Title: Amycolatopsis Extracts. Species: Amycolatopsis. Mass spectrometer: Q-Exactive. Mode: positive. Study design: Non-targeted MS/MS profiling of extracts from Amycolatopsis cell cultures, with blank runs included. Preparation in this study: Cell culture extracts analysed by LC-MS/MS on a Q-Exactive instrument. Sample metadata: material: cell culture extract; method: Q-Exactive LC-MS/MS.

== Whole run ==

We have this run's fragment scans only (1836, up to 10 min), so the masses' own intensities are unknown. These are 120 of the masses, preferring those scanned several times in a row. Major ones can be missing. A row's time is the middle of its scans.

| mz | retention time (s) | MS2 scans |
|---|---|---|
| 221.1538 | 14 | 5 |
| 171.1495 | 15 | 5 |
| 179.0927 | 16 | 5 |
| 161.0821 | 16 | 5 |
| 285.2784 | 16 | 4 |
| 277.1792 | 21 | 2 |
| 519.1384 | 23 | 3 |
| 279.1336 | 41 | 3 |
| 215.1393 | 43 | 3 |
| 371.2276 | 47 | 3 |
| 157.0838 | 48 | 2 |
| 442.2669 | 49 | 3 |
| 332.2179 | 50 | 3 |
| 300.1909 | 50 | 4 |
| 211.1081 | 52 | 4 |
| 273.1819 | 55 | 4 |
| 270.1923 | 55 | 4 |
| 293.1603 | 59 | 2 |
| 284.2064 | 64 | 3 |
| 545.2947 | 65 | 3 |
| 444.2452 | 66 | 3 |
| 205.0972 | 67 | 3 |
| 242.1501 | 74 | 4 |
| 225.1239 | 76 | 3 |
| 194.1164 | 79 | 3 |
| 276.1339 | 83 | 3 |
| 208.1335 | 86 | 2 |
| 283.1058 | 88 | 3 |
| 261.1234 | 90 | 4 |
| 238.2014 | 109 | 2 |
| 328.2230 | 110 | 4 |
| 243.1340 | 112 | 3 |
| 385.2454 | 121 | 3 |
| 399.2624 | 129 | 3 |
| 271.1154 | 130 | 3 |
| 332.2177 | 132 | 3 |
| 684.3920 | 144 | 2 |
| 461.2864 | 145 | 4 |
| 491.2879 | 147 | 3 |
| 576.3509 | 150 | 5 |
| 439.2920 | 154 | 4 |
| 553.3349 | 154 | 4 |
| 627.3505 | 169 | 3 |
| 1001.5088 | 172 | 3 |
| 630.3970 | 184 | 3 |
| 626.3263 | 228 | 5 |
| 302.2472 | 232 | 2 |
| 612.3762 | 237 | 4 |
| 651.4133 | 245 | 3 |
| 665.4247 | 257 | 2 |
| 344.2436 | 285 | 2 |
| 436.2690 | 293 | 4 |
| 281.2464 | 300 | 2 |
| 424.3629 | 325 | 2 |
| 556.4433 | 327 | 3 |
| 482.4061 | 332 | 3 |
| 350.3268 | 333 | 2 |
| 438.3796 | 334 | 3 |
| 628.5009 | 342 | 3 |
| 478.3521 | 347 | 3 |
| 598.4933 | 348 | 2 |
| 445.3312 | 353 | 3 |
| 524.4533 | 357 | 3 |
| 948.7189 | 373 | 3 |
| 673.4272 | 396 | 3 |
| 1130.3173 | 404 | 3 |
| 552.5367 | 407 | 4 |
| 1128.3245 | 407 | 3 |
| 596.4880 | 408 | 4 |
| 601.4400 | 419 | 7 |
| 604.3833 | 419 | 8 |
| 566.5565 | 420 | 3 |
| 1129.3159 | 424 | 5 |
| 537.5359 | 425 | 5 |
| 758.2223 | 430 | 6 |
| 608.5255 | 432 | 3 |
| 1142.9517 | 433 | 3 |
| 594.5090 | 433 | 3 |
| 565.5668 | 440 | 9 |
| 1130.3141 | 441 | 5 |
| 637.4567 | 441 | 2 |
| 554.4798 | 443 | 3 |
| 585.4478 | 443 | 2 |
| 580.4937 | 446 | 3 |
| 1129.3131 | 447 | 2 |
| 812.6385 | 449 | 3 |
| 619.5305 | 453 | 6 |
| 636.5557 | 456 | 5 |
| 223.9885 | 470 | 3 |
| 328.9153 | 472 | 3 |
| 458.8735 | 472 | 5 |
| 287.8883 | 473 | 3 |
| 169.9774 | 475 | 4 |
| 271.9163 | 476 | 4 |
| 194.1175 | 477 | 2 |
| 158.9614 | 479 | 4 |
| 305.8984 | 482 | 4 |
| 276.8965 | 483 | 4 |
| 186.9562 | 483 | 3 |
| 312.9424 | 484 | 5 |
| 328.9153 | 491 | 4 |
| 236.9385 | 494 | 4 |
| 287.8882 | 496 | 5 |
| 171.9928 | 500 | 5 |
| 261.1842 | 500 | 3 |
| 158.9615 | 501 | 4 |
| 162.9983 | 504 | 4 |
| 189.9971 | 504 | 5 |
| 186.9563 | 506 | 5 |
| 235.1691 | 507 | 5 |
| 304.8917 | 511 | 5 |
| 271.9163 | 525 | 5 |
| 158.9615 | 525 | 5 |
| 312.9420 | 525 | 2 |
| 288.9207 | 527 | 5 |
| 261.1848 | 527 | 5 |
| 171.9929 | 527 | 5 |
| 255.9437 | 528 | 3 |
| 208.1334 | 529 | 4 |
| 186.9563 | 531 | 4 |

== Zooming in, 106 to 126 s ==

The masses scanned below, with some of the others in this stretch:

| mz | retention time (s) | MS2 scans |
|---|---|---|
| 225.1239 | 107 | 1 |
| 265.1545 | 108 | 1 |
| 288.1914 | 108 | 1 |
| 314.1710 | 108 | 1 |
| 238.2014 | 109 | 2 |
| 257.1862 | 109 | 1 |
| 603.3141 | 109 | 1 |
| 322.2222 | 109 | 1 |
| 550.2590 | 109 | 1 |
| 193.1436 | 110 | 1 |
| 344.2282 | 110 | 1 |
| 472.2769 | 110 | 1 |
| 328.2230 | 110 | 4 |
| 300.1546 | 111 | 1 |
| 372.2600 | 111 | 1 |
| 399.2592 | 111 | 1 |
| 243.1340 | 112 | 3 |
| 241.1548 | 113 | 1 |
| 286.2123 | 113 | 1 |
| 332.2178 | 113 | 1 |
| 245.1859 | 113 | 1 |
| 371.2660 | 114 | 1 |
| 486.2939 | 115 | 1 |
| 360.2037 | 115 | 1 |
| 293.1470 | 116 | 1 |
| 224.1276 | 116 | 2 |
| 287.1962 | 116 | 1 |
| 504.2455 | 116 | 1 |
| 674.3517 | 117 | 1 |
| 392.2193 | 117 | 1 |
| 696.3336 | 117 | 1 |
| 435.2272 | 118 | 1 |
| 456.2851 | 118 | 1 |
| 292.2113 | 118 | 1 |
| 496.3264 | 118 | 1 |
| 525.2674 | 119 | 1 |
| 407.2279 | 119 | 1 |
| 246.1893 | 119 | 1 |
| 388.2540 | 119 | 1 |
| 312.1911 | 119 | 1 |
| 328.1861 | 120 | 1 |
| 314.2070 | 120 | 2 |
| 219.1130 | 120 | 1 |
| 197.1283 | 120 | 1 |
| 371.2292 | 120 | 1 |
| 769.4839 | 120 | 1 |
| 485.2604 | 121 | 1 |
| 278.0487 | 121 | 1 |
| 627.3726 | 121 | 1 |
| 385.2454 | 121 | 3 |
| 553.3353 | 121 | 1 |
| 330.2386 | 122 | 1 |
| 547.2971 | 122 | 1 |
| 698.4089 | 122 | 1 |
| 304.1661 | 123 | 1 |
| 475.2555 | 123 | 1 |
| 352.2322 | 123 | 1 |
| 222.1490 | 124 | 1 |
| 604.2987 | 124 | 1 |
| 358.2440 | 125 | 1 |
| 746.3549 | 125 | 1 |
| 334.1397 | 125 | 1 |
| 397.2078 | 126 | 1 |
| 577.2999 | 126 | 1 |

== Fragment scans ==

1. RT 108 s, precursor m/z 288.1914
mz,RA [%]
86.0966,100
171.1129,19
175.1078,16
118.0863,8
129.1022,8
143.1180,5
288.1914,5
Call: [M+H]+ of C13H25N3O4; a weak lead is Ile-Gly-Val, CCC(C)C(N)C(=O)NCC(=O)NC(C(=O)O)C(C)C or something close to it. Estimated probability 0.57. Likely class: Polypeptides.
Peak assignments: 288.1914 = precursor | 175.1078 = C7H15N2O3+ | 171.1129 = C8H15N2O2+ | 143.1180 = C7H15N2O+ | 129.1022 = C6H13N2O+ | 118.0863 = C5H12NO2+ | 86.0966 = C5H12N+

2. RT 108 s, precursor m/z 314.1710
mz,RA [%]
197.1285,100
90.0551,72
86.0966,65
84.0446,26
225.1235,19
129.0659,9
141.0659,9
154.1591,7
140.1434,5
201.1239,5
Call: The ion is C14H24N3O5+. Estimated probability 1.00.
Peak assignments: 225.1235 = C11H17N2O3+ (loss of C3H7NO2) | 201.1239 = C9H17N2O3+ | 197.1285 = C10H17N2O2+ | 154.1591 = C10H20N+ | 141.0659 = C6H9N2O2+ | 140.1434 = C9H18N+ | 129.0659 = C5H9N2O2+ | 90.0551 = C3H8NO2+ | 86.0966 = C5H12N+ | 84.0446 = C4H6NO+

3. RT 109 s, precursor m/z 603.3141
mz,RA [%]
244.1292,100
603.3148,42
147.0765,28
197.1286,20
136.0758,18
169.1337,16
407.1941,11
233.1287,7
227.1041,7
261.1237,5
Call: Likely CC(C)C(N)C(=O)N1CCCC1C(=O)NC(Cc1ccc(O)cc1)C(=O)N1CCCC1C(=O)NC(CCC(N)=O)C(=O)O or a close isomer (C29H42N6O8, [M+H]+). Estimated probability 0.78. Likely class: Polypeptides.
Peak assignments: 603.3148 = precursor | 261.1237 = C14H17N2O3+ | 244.1292 = C10H18N3O4+ | 233.1287 = C13H17N2O2+ | 227.1041 = C11H11N6+ | 197.1286 = C10H17N2O2+ | 169.1337 = C9H17N2O+ | 147.0765 = C5H11N2O3+ | 136.0758 = C8H10NO+

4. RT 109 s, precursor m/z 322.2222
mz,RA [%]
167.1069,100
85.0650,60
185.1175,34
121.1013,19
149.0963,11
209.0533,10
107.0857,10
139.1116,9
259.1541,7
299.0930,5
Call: Likely formula C15H28O6 ([M+NH4]+, ion C15H32NO6+). Estimated probability 0.89.
Peak assignments: 259.1541 = C13H23O5+ | 167.1069 = C10H15O2+ | 149.0963 = C10H13O+ | 139.1116 = C9H15O+ | 121.1013 = C9H13+ | 107.0857 = C8H11+ | 85.0650 = C5H9O+

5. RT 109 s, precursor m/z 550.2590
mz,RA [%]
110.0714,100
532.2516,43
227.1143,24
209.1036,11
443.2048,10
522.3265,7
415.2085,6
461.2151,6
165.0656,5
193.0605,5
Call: Ion formula probably C24H36N7O8+. Estimated probability 0.67.
Peak assignments: 532.2516 = C24H34N7O7+ (loss of H2O) | 461.2151 = C21H29N6O6+ (loss of C3H7NO2) | 443.2048 = C21H27N6O5+ | 227.1143 = C9H15N4O3+ | 209.1036 = C9H13N4O2+ | 193.0605 = C9H9N2O3+ | 165.0656 = C8H9N2O2+ | 110.0714 = C5H8N3+

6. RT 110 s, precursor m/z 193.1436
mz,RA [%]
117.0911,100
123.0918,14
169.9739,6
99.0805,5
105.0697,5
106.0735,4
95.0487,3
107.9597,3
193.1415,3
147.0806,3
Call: Likely formula C9H20O4 ([M+H]+, ion C9H21O4+). Estimated probability 0.90. Likely class: Organooxygen compounds.
Peak assignments: 193.1415 = precursor | 117.0911 = C6H13O2+ (loss of C3H8O2) | 105.0697 = C8H9+ | 99.0805 = C6H11O+

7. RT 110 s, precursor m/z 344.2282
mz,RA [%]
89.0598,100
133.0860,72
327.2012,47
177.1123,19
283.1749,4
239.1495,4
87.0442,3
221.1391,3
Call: [M+NH4]+ of C14H30O8: heptaethylene glycol, OCCOCCOCCOCCOCCOCCOCCO. Estimated probability 0.96. Likely class: Organooxygen compounds.
Peak assignments: 327.2012 = C14H31O8+ (loss of NH3) | 283.1749 = C12H27O7+ from *OCCOCCOCCOCCOCCOCCO | 177.1123 = C8H17O4+ from *CCOCCOCCOCCO | 133.0860 = C6H13O3+ from *CCOCCOCCO | 89.0598 = C4H9O2+ from *CCOCCO
Candidates for C14H30O8 [M+NH4]+, with the chance of each: 0.96 heptaethylene glycol, OCCOCCOCCOCCOCCOCCOCCO | 0.04 other

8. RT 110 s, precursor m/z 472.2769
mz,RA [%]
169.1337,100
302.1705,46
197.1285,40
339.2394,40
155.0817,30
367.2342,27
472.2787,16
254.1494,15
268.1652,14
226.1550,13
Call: Likely formula C21H37N5O7 ([M+H]+, ion C21H38N5O7+). Estimated probability 0.97. Likely class: Polypeptides.
Peak assignments: 472.2787 = precursor | 367.2342 = C18H31N4O4+ | 302.1705 = C13H24N3O5+ | 268.1652 = C13H22N3O3+ | 254.1494 = C12H20N3O3+ | 226.1550 = C11H20N3O2+ | 197.1285 = C10H17N2O2+ | 169.1337 = C9H17N2O+ | 155.0817 = C7H11N2O2+
Candidates for C21H37N5O7 [M+H]+, with the chance of each: 0.05 CC(C)CC(N)C(=O)NCC(=O)N1CCCC1C(=O)NC(C(=O)NC(CO)C(=O)O)C(C)C (in silico) | 0.05 CCC(C)C(N)C(=O)NCC(=O)N1CCCC1C(=O)NC(C(=O)NC(CO)C(=O)O)C(C)C (in silico) | 0.90 other

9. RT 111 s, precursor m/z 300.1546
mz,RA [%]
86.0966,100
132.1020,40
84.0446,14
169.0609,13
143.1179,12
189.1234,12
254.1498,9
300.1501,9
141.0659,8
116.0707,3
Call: Likely formula C13H21N3O5 ([M+H]+, ion C13H22N3O5+). Estimated probability 0.88. Likely class: Carboxylic acids and derivatives.
Peak assignments: 254.1498 = C12H20N3O3+ (loss of CH2O2) | 189.1234 = C8H17N2O3+ | 169.0609 = C7H9N2O3+ | 143.1179 = C7H15N2O+ | 141.0659 = C6H9N2O2+ | 132.1020 = C6H14NO2+ | 86.0966 = C5H12N+ | 84.0446 = C4H6NO+
Candidates for C13H21N3O5 [M+H]+, with the chance of each: 0.15 CC(C)CC(NC(=O)CNC(=O)C1CCC(=O)N1)C(=O)O (in silico) | 0.85 other

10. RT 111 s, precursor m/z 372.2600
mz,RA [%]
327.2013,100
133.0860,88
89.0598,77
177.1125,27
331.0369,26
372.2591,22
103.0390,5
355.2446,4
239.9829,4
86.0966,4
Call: Likely formula C16H34O8 ([M+NH4]+, ion C16H38NO8+). Estimated probability 0.93. Likely class: Organooxygen compounds.
Peak assignments: 372.2591 = precursor | 327.2013 = C14H31O8+ (loss of C2H7N) | 177.1125 = C8H17O4+ | 133.0860 = C6H13O3+ | 103.0390 = C4H7O3+ | 89.0598 = C4H9O2+
Candidates for C16H34O8 [M+NH4]+, with the chance of each: 0.20 CCOCCOCCOCCOCCOCCOCCOCCO | 0.80 other

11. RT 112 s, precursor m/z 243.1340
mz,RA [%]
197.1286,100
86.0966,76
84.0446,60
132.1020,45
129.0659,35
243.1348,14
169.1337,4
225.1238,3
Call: The ion is C11H19N2O4+. Estimated probability 1.00. Likely class: Carboxylic acids and derivatives.
Peak assignments: 243.1348 = precursor | 197.1286 = C10H17N2O2+ (loss of CH2O2) | 169.1337 = C9H17N2O+ (loss of C2H2O3) | 132.1020 = C6H14NO2+ | 129.0659 = C5H9N2O2+ | 86.0966 = C5H12N+ | 84.0446 = C4H6NO+

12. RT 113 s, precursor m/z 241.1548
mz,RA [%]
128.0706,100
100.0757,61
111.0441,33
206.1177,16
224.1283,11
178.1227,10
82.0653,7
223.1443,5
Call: The ion is C12H21N2O3+. Estimated probability 1.00.
Peak assignments: 224.1283 = C12H18NO3+ (loss of NH3) | 223.1443 = C12H19N2O2+ (loss of H2O) | 206.1177 = C12H16NO2+ (loss of H2O + NH3) | 178.1227 = C11H16NO+ (loss of CH5NO2) | 128.0706 = C6H10NO2+ | 111.0441 = C6H7O2+ | 100.0757 = C5H10NO+ | 82.0653 = C5H8N+

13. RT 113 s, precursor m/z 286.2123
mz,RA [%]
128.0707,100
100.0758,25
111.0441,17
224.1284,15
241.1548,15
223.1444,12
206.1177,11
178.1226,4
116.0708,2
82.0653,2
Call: The ion is C14H28N3O3+. Another ion of the same compound would help confirm this. Estimated probability 0.95.
Peak assignments: 241.1548 = C12H21N2O3+ (loss of C2H7N) | 223.1444 = C12H19N2O2+ | 128.0707 = C6H10NO2+ | 111.0441 = C6H7O2+ | 100.0758 = C5H10NO+

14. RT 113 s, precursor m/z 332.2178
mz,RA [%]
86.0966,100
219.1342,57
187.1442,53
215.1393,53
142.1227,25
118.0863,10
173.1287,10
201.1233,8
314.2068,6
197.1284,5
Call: Likely formula C15H29N3O5 ([M+H]+, ion C15H30N3O5+). Estimated probability 1.00. Likely class: Polypeptides.
Peak assignments: 314.2068 = C15H28N3O4+ (loss of H2O) | 219.1342 = C9H19N2O4+ | 215.1393 = C10H19N2O3+ | 201.1233 = C9H17N2O3+ | 197.1284 = C10H17N2O2+ | 187.1442 = C9H19N2O2+ | 173.1287 = C8H17N2O2+ | 142.1227 = C8H16NO+ | 118.0863 = C5H12NO2+ | 86.0966 = C5H12N+
Candidates for C15H29N3O5 [M+H]+, with the chance of each: 0.28 Ile-Thr-Val, CCC(C)C(N)C(=O)NC(C(=O)NC(C(=O)O)C(C)C)C(C)O | 0.18 Leu-Thr-Val, CC(C)CC(N)C(=O)NC(C(=O)NC(C(=O)O)C(C)C)C(C)O | 0.54 other

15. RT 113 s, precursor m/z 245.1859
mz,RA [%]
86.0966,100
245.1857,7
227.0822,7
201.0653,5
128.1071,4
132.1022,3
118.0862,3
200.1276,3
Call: [M+H]+ of C12H24N2O3; a weak lead is Leucylleucine, CC(C)CC(N)C(=O)NC(CC(C)C)C(=O)O or something close to it. Estimated probability 0.50. Likely class: Carboxylic acids and derivatives.
Peak assignments: 245.1857 = precursor | 86.0966 = C5H12N+

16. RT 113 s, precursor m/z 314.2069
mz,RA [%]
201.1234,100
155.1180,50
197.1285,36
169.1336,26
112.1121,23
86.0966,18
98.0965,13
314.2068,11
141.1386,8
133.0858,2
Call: Likely formula C15H27N3O4 ([M+H]+, ion C15H28N3O4+). Estimated probability 0.70. Likely class: Carboxylic acids and derivatives.
Peak assignments: 314.2068 = precursor | 201.1234 = C9H17N2O3+ | 197.1285 = C10H17N2O2+ | 169.1336 = C9H17N2O+ | 155.1180 = C8H15N2O+ | 141.1386 = C8H17N2+ | 112.1121 = C7H14N+ | 98.0965 = C6H12N+ | 86.0966 = C5H12N+

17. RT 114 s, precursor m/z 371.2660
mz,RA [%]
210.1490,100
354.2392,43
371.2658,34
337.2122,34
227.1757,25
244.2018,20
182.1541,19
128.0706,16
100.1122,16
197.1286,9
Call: Likely N'-[6-[(6-amino-6-oxohexanoyl)amino]hexyl]hexanediamide, NC(=O)CCCCC(=O)NCCCCCCNC(=O)CCCCC(N)=O (C18H34N4O4, [M+H]+). Estimated probability 0.76.
Peak assignments: 371.2658 = precursor | 354.2392 = C18H32N3O4+ (loss of NH3) | 244.2018 = C12H26N3O2+ from *NCCCCCCNC(=O)CCCCC(N)=O | 227.1757 = C12H23N2O2+ from *CCCCCCNC(=O)CCCCC(N)=O | 210.1490 = C12H20NO2+ | 197.1286 = C10H17N2O2+ | 182.1541 = C11H20NO+ | 128.0706 = C6H10NO2+ from *C(=O)CCCCC(N)=O | 100.1122 = C6H14N+
Candidates for C18H34N4O4 [M+H]+, with the chance of each: 0.76 N'-[6-[(6-amino-6-oxohexanoyl)amino]hexyl]hexanediamide, NC(=O)CCCCC(=O)NCCCCCCNC(=O)CCCCC(N)=O | 0.24 other

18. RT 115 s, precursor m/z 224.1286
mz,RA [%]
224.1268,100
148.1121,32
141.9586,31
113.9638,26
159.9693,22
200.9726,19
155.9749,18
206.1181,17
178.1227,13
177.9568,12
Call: Ion formula probably C12H18NO3+.

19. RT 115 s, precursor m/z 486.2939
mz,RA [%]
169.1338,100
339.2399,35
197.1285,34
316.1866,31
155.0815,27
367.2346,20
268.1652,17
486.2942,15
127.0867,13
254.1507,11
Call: Small ions: 169.1338 C9H17N2O+, 155.0815 C7H11N2O2+, 127.0867 C6H11N2O+.

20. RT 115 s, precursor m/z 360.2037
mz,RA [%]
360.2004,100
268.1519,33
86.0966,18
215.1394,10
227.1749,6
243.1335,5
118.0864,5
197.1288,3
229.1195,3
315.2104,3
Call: Small ions: 118.0864 C5H12NO2+, 86.0966 C5H12N+. Commonly read as 86.0966 (leucine or isoleucine immonium), though other structures fit.

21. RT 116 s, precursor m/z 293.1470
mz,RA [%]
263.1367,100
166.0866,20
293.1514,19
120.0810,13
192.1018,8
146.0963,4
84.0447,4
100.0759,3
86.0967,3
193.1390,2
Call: Ion formula probably C13H22N2NaO4+. Another ion of the same compound would help confirm this. Estimated probability 0.70.
Peak assignments: 263.1367 = C12H20N2NaO3+ (loss of CH2O) | 192.1018 = C11H14NO2+ | 166.0866 = C9H12NO2+ | 120.0810 = C8H10N+

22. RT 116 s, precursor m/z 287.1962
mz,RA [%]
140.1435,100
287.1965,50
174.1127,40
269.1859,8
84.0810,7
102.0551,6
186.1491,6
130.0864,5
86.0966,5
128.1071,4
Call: Likely formula C14H26N2O4 ([M+H]+, ion C14H27N2O4+). Estimated probability 0.86. Likely class: Carboxylic acids and derivatives.
Peak assignments: 287.1965 = precursor | 269.1859 = C14H25N2O3+ (loss of H2O) | 186.1491 = C10H20NO2+ | 174.1127 = C8H16NO3+ | 140.1435 = C9H18N+ | 130.0864 = C6H12NO2+ | 128.1071 = C7H14NO+ | 102.0551 = C4H8NO2+ | 86.0966 = C5H12N+ | 84.0810 = C5H10N+

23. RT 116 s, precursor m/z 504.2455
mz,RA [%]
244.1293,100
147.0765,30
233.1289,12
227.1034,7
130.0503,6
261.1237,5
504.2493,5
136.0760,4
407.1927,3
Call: The ion is C24H34N5O7+. Estimated probability 1.00.
Peak assignments: 504.2493 = precursor | 261.1237 = C14H17N2O3+ | 244.1293 = C10H18N3O4+ | 233.1289 = C13H17N2O2+ | 227.1034 = C10H15N2O4+ | 147.0765 = C5H11N2O3+ | 130.0503 = C5H8NO3+

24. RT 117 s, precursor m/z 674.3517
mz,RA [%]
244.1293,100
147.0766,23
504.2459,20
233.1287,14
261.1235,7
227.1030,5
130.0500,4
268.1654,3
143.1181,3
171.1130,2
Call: [M+H]+ of C32H47N7O9; a weak lead is CC(N)C(=O)NC(C(=O)N1CCCC1C(=O)NC(Cc1ccc(O)cc1)C(=O)N1CCCC1C(=O)NC(CCC(N)=O)C(=O)O)C(C)C or something close to it. Estimated probability 0.52.
Peak assignments: 504.2459 = C24H34N5O7+ | 261.1235 = C14H17N2O3+ | 244.1293 = C10H18N3O4+ | 233.1287 = C13H17N2O2+ | 227.1030 = C10H15N2O4+ | 147.0766 = C5H11N2O3+ | 130.0500 = C5H8NO3+

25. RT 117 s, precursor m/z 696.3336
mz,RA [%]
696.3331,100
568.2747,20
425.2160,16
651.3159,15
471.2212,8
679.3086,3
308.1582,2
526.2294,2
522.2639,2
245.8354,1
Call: Comes out with scan 24, and the two masses fit one molecule, C32H47N7O9, as [M+H]+ there and [M+Na]+ here. [M+Na]+ of C32H47N7O9; a weak lead is CC(N)C(=O)NC(C(=O)N1CCCC1C(=O)NC(Cc1ccc(O)cc1)C(=O)N1CCCC1C(=O)NC(CCC(N)=O)C(=O)O)C(C)C or something close to it. Estimated probability 0.51.
Peak assignments: 696.3331 = precursor | 679.3086 = C32H44N6NaO9+ (loss of NH3)
Candidates for C32H47N7O9 [M+Na]+, with the chance of each: 0.43 CC(N)C(=O)NC(C(=O)N1CCCC1C(=O)NC(Cc1ccc(O)cc1)C(=O)N1CCCC1C(=O)NC(CCC(N)=O)C(=O)O)C(C)C | 0.05 CC(=O)NCCCCC(N)C(=O)N1CCCC1C(=O)NC(Cc1ccc(O)cc1)C(=O)N1CCCC1C(=O)NC(CCC(N)=O)C(=O)O (in silico) | 0.52 other

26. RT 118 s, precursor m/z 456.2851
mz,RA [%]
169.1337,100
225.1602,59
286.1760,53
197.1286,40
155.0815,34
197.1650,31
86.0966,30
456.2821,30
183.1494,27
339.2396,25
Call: Ion formula probably C26H38N3O4+. Estimated probability 0.84.
Peak assignments: 456.2821 = precursor | 339.2396 = C19H33NO4+• | 286.1760 = C13H24N3O4+ | 225.1602 = C12H21N2O2+ | 197.1650 = C11H21N2O+ | 197.1286 = C10H17N2O2+ | 183.1494 = C10H19N2O+ | 169.1337 = C9H17N2O+ | 155.0815 = C7H11N2O2+ | 86.0966 = C5H12N+

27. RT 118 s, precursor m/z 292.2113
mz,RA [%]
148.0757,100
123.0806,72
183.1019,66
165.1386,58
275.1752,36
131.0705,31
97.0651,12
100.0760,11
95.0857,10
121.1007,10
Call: Small ions: 165.1386 C10H17N2+, 131.0705 C6H11O3+, 100.0760 C5H10NO+, 95.0857 C7H11+. Ranked ion formulas (unconfirmed): C14H30NO5+, score 0.21.

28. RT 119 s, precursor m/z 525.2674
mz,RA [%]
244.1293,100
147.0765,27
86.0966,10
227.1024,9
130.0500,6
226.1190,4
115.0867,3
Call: The ion is C23H37N6O8+. Estimated probability 0.93. Likely class: Polypeptides.
Peak assignments: 244.1293 = C10H18N3O4+ | 227.1024 = C10H15N2O4+ | 147.0765 = C5H11N2O3+ | 130.0500 = C5H8NO3+ | 86.0966 = C5H12N+

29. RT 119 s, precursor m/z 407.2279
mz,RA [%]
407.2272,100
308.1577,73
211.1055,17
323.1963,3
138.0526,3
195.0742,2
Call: Likely formula C18H32N4O5 ([M+Na]+, ion C18H32N4NaO5+). Estimated probability 1.00.
Peak assignments: 407.2272 = precursor | 308.1577 = C13H23N3NaO4+ (loss of C5H9NO) | 211.1055 = C8H16N2NaO3+
Candidates for C18H32N4O5 [M+Na]+, with the chance of each: 0.12 CCC(C)C(N)C(=O)NCC(=O)N1CCCC1C(=O)NC(C(=O)O)C(C)C (in silico) | 0.12 CC(C)CC(N)C(=O)NCC(=O)N1CCCC1C(=O)NC(C(=O)O)C(C)C (in silico) | 0.76 other

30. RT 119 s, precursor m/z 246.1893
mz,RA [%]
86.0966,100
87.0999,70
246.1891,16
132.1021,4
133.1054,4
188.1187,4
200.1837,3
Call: Ion formula probably C12H25N2O3+. The selected precursor is its M+1 isotope peak. Estimated probability 0.52.

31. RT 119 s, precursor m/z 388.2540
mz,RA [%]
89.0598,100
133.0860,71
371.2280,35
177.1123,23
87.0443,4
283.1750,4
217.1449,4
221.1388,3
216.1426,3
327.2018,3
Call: [M+NH4]+ of C16H34O9: Octaethylene glycol, OCCOCCOCCOCCOCCOCCOCCOCCO. Estimated probability 0.91. Likely class: Organooxygen compounds.
Peak assignments: 371.2280 = C16H35O9+ (loss of NH3) | 283.1750 = C12H27O7+ from *OCCOCCOCCOCCOCCOCCO | 177.1123 = C8H17O4+ from *CCOCCOCCOCCO | 133.0860 = C6H13O3+ from *CCOCCOCCO | 89.0598 = C4H9O2+ from *CCOCCO | 87.0443 = C4H7O2+
Candidates for C16H34O9 [M+NH4]+, with the chance of each: 0.91 Octaethylene glycol, OCCOCCOCCOCCOCCOCCOCCOCCO | 0.09 other

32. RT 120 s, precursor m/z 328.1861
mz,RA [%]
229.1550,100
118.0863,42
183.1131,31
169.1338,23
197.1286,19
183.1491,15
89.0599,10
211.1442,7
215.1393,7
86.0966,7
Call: Likely formula C15H25N3O5 ([M+H]+, ion C15H26N3O5+). Estimated probability 0.89.
Peak assignments: 229.1550 = C11H21N2O3+ (loss of C4H5NO2) | 215.1393 = C10H19N2O3+ | 211.1442 = C11H19N2O2+ | 197.1286 = C10H17N2O2+ | 183.1491 = C10H19N2O+ | 183.1131 = C9H15N2O2+ | 169.1338 = C9H17N2O+ | 118.0863 = C5H12NO2+ | 89.0599 = C4H9O2+ | 86.0966 = C5H12N+
Candidates, with the chance of each: 0.19 CC(C)C(NC(=O)C(NC(=O)C1CCC(=O)N1)C(C)C)C(=O)O as [M+H]+ (in silico) | 0.03 Glu-Val-Val, CC(C)C(NC(=O)C(NC(=O)C(N)CCC(=O)O)C(C)C)C(=O)O as [M+H-H2O]+ | 0.78 other

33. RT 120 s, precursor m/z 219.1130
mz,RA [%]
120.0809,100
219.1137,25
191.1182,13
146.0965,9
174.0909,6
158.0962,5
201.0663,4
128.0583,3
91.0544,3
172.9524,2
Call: The ion is C12H15N2O2+. Estimated probability 1.00. Likely class: Carboxylic acids and derivatives.
Peak assignments: 219.1137 = precursor | 191.1182 = C11H15N2O+ (loss of CO) | 174.0909 = C11H12NO+ (loss of CH3NO) | 158.0962 = C11H12N+ (loss of CH3NO2) | 146.0965 = C10H12N+ (loss of C2H3NO2) | 120.0809 = C8H10N+ (loss of C4H5NO2)
Candidates for C12H14N2O2 [M+H]+, with the chance of each: 0.46 Cyclo(L-Phe-Ala), CC1NC(=O)C(Cc2ccccc2)NC1=O | 0.54 other

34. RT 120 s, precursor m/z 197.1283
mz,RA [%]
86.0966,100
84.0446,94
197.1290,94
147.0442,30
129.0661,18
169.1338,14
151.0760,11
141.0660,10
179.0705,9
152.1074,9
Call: The ion is C10H17N2O2+. Estimated probability 0.93. Likely class: Carboxylic acids and derivatives. Possibly formed in the source.
Peak assignments: 197.1290 = precursor | 169.1338 = C9H17N2O+ (loss of CO) | 152.1074 = C9H14NO+ (loss of CH3NO) | 151.0760 = C9H11O2+ (loss of CH6N2) | 141.0660 = C6H9N2O2+ (loss of C4H8) | 129.0661 = C5H9N2O2+ (loss of C5H8) | 86.0966 = C5H12N+ | 84.0446 = C4H6NO+

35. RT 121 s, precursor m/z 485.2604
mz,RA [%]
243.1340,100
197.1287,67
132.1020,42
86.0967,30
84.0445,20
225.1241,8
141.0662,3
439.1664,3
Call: Ion formula probably C22H37N4O8+. Estimated probability 0.90. Likely class: Carboxylic acids and derivatives.
Peak assignments: 243.1340 = C11H19N2O4+ | 225.1241 = C11H17N2O3+ | 197.1287 = C10H17N2O2+ | 132.1020 = C6H14NO2+ | 86.0967 = C5H12N+ | 84.0445 = C4H6NO+

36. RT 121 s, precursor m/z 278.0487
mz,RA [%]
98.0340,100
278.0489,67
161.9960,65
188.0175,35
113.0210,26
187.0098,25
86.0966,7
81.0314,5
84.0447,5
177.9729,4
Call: Small ions: 84.0447 C4H6NO+.

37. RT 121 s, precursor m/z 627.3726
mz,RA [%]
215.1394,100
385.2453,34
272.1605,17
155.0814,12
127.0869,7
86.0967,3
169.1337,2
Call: Ion formula probably C29H51N6O9+. Estimated probability 0.69.
Peak assignments: 272.1605 = C12H22N3O4+ | 215.1394 = C10H19N2O3+ | 155.0814 = C7H11N2O2+ | 127.0869 = C6H11N2O+

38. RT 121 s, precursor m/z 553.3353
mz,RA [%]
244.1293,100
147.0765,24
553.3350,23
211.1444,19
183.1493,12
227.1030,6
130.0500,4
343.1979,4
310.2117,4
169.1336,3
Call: [M+H]+ of C26H44N6O7; a weak lead is CC(C)CC(N)C(=O)N1CCCC1C(=O)NC(C(=O)N1CCCC1C(=O)NC(CCC(N)=O)C(=O)O)C(C)C or something close to it. Estimated probability 0.54.
Peak assignments: 553.3350 = precursor | 244.1293 = C10H18N3O4+ | 227.1030 = C10H15N2O4+ | 211.1444 = C11H19N2O2+ | 183.1493 = C10H19N2O+ | 147.0765 = C5H11N2O3+ | 130.0500 = C5H8NO3+

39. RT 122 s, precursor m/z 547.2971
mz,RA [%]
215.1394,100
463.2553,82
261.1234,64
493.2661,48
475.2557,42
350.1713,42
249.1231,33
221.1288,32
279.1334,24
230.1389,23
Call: Likely formula C24H42N4O10 ([M+H]+, ion C24H43N4O10+). Estimated probability 0.76.
Peak assignments: 493.2661 = C24H37N4O7+ (loss of 3 H2O) | 350.1713 = C19H26O6+• | 279.1334 = C14H19N2O4+ | 261.1234 = C14H17N2O3+ | 249.1231 = C13H17N2O3+ | 230.1389 = C11H20NO4+ | 221.1288 = C12H17N2O2+ | 215.1394 = C10H19N2O3+

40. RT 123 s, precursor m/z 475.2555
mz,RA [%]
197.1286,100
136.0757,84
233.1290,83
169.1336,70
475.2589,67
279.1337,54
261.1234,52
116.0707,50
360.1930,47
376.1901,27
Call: Small ions: 169.1336 C9H17N2O+, 136.0757 C8H10NO+, 116.0707 C5H10NO2+. Commonly read as 136.0757 (tyrosine immonium), though other structures fit. Ranked ion formulas (unconfirmed): C24H35N4O6+, score 0.14.

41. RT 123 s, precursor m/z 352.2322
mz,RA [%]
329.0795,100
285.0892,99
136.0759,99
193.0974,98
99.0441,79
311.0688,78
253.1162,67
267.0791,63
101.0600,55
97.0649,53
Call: Small ions: 136.0759 C8H10NO+, 101.0600 C5H9O2+, 99.0441 C5H7O2+, 97.0649 C6H9O+. Commonly read as 136.0759 (tyrosine immonium), though other structures fit.

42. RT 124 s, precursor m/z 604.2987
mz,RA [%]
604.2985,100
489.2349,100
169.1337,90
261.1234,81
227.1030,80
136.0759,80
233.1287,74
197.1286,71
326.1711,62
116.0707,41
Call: Likely beta-casochemotide-1, CC(C)C(NC(=O)C1CCCN1C(=O)C(N)Cc1ccc(O)cc1)C(=O)NC(CCC(=O)O)C(=O)N1CCCC1C(=O)O or a close isomer (C29H41N5O9, [M+H]+). Estimated probability 0.79. Likely class: Polypeptides.
Peak assignments: 604.2985 = precursor | 489.2349 = C24H33N4O7+ | 326.1711 = C15H24N3O5+ | 261.1234 = C14H17N2O3+ | 233.1287 = C13H17N2O2+ | 227.1030 = C10H15N2O4+ | 197.1286 = C10H17N2O2+ | 169.1337 = C9H17N2O+ | 136.0759 = C8H10NO+ | 116.0707 = C5H10NO2+

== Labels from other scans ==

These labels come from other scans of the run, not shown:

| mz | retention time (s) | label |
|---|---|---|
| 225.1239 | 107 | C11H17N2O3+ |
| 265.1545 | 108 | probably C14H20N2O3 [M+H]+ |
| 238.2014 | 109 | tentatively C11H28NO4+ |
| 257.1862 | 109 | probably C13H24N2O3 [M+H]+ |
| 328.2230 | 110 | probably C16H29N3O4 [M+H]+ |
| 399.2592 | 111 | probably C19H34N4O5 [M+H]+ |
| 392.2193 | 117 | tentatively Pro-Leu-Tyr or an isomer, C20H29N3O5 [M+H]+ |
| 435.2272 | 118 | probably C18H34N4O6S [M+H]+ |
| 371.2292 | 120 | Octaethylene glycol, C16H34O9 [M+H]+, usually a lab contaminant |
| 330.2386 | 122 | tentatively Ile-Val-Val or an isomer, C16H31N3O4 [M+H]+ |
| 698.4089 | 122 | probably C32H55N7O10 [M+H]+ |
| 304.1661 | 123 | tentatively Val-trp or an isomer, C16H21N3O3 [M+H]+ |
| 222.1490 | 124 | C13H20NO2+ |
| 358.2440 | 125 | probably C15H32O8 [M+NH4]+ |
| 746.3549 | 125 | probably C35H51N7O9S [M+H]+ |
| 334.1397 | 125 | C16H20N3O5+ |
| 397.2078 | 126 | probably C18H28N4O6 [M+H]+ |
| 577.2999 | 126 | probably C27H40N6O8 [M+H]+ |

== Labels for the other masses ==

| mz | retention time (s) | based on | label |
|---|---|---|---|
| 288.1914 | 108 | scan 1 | tentatively Ile-Gly-Val or an isomer, C13H25N3O4 [M+H]+ |
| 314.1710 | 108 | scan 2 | C14H24N3O5+ |
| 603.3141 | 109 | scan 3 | likely CC(C)C(N)C(=O)N1CCCC1C(=O)NC(Cc1ccc(O)cc1)C(=O)N1CCCC1C(=O)NC(CCC(N)=O)C(=O)O or an isomer, C29H42N6O8 [M+H]+ |
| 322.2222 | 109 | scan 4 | probably C15H28O6 [M+NH4]+ |
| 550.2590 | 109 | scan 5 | tentatively C24H36N7O8+ |
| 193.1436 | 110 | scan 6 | probably C9H20O4 [M+H]+ |
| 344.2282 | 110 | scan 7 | heptaethylene glycol, C14H30O8 [M+NH4]+, usually a lab contaminant |
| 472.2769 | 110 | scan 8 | probably C21H37N5O7 [M+H]+ |
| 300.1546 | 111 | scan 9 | probably C13H21N3O5 [M+H]+ |
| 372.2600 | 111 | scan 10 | probably C16H34O8 [M+NH4]+ |
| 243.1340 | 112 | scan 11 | C11H19N2O4+ |
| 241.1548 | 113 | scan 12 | C12H21N2O3+ |
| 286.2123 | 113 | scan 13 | probably C14H28N3O3+ |
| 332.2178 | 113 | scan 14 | probably C15H29N3O5 [M+H]+ |
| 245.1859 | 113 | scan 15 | tentatively Leucylleucine or an isomer, C12H24N2O3 [M+H]+ |
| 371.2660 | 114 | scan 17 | likely N'-[6-[(6-amino-6-oxohexanoyl)amino]hexyl]hexanediamide, C18H34N4O4 [M+H]+, usually a lab contaminant |
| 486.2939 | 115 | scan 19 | unlabelled |
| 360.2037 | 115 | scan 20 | unlabelled |
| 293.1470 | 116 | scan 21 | tentatively C13H22N2NaO4+ |
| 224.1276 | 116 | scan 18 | tentatively C12H18NO3+ |
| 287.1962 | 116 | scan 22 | probably C14H26N2O4 [M+H]+ |
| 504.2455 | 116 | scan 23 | C24H34N5O7+ |
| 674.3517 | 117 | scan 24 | tentatively CC(N)C(=O)NC(C(=O)N1CCCC1C(=O)NC(Cc1ccc(O)cc1)C(=O)N1CCCC1C(=O)NC(CCC(N)=O)C(=O)O)C(C)C or an isomer, C32H47N7O9 [M+H]+ |
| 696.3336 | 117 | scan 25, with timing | probably [M+Na]+ of the molecule that gives 674.3517 (C32H47N7O9) |
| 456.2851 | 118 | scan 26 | tentatively C26H38N3O4+ |
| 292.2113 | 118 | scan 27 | unlabelled |
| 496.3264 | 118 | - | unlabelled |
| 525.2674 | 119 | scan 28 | C23H37N6O8+ |
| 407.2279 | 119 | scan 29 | probably C18H32N4O5 [M+Na]+ |
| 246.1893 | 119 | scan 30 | perhaps an isotope peak of C12H25N2O3+ |
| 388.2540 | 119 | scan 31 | Octaethylene glycol, C16H34O9 [M+NH4]+, usually a lab contaminant |
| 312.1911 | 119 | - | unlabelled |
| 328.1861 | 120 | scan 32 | probably C15H25N3O5 [M+H]+ |
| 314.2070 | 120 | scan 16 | probably C15H27N3O4 [M+H]+ |
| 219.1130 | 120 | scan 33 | C12H15N2O2+ |
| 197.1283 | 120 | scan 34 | C10H17N2O2+ |
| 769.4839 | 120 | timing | probably [2M+H]+ of the molecule that gives 407.2279 (C18H32N4O5) |
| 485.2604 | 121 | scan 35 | tentatively C22H37N4O8+ |
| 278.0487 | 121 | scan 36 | unlabelled |
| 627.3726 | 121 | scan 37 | tentatively C29H51N6O9+ |
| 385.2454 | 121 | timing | probably [M+H]+ of the molecule that gives 407.2279 (C18H32N4O5) |
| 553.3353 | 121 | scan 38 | tentatively CC(C)CC(N)C(=O)N1CCCC1C(=O)NC(C(=O)N1CCCC1C(=O)NC(CCC(N)=O)C(=O)O)C(C)C or an isomer, C26H44N6O7 [M+H]+ |
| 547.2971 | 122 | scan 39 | probably C24H42N4O10 [M+H]+ |
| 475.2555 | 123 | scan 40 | unlabelled |
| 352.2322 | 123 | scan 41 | unlabelled |
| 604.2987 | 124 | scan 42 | likely beta-casochemotide-1 or an isomer, C29H41N5O9 [M+H]+ |

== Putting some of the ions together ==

- At 117 s, 2 masses probably come from one molecule, tentatively CC(N)C(=O)NC(C(=O)N1CCCC1C(=O)NC(Cc1ccc(O)cc1)C(=O)N1CCCC1C(=O)NC(CCC(N)=O)C(=O)O)C(C)C or an isomer (C32H47N7O9): 674.3517 [M+H]+ and 696.3336 [M+Na]+.
- At 119 s, 3 masses probably come from one molecule, C18H32N4O5: 407.2279 [M+Na]+, 385.2454 [M+H]+ and 769.4839 [2M+H]+.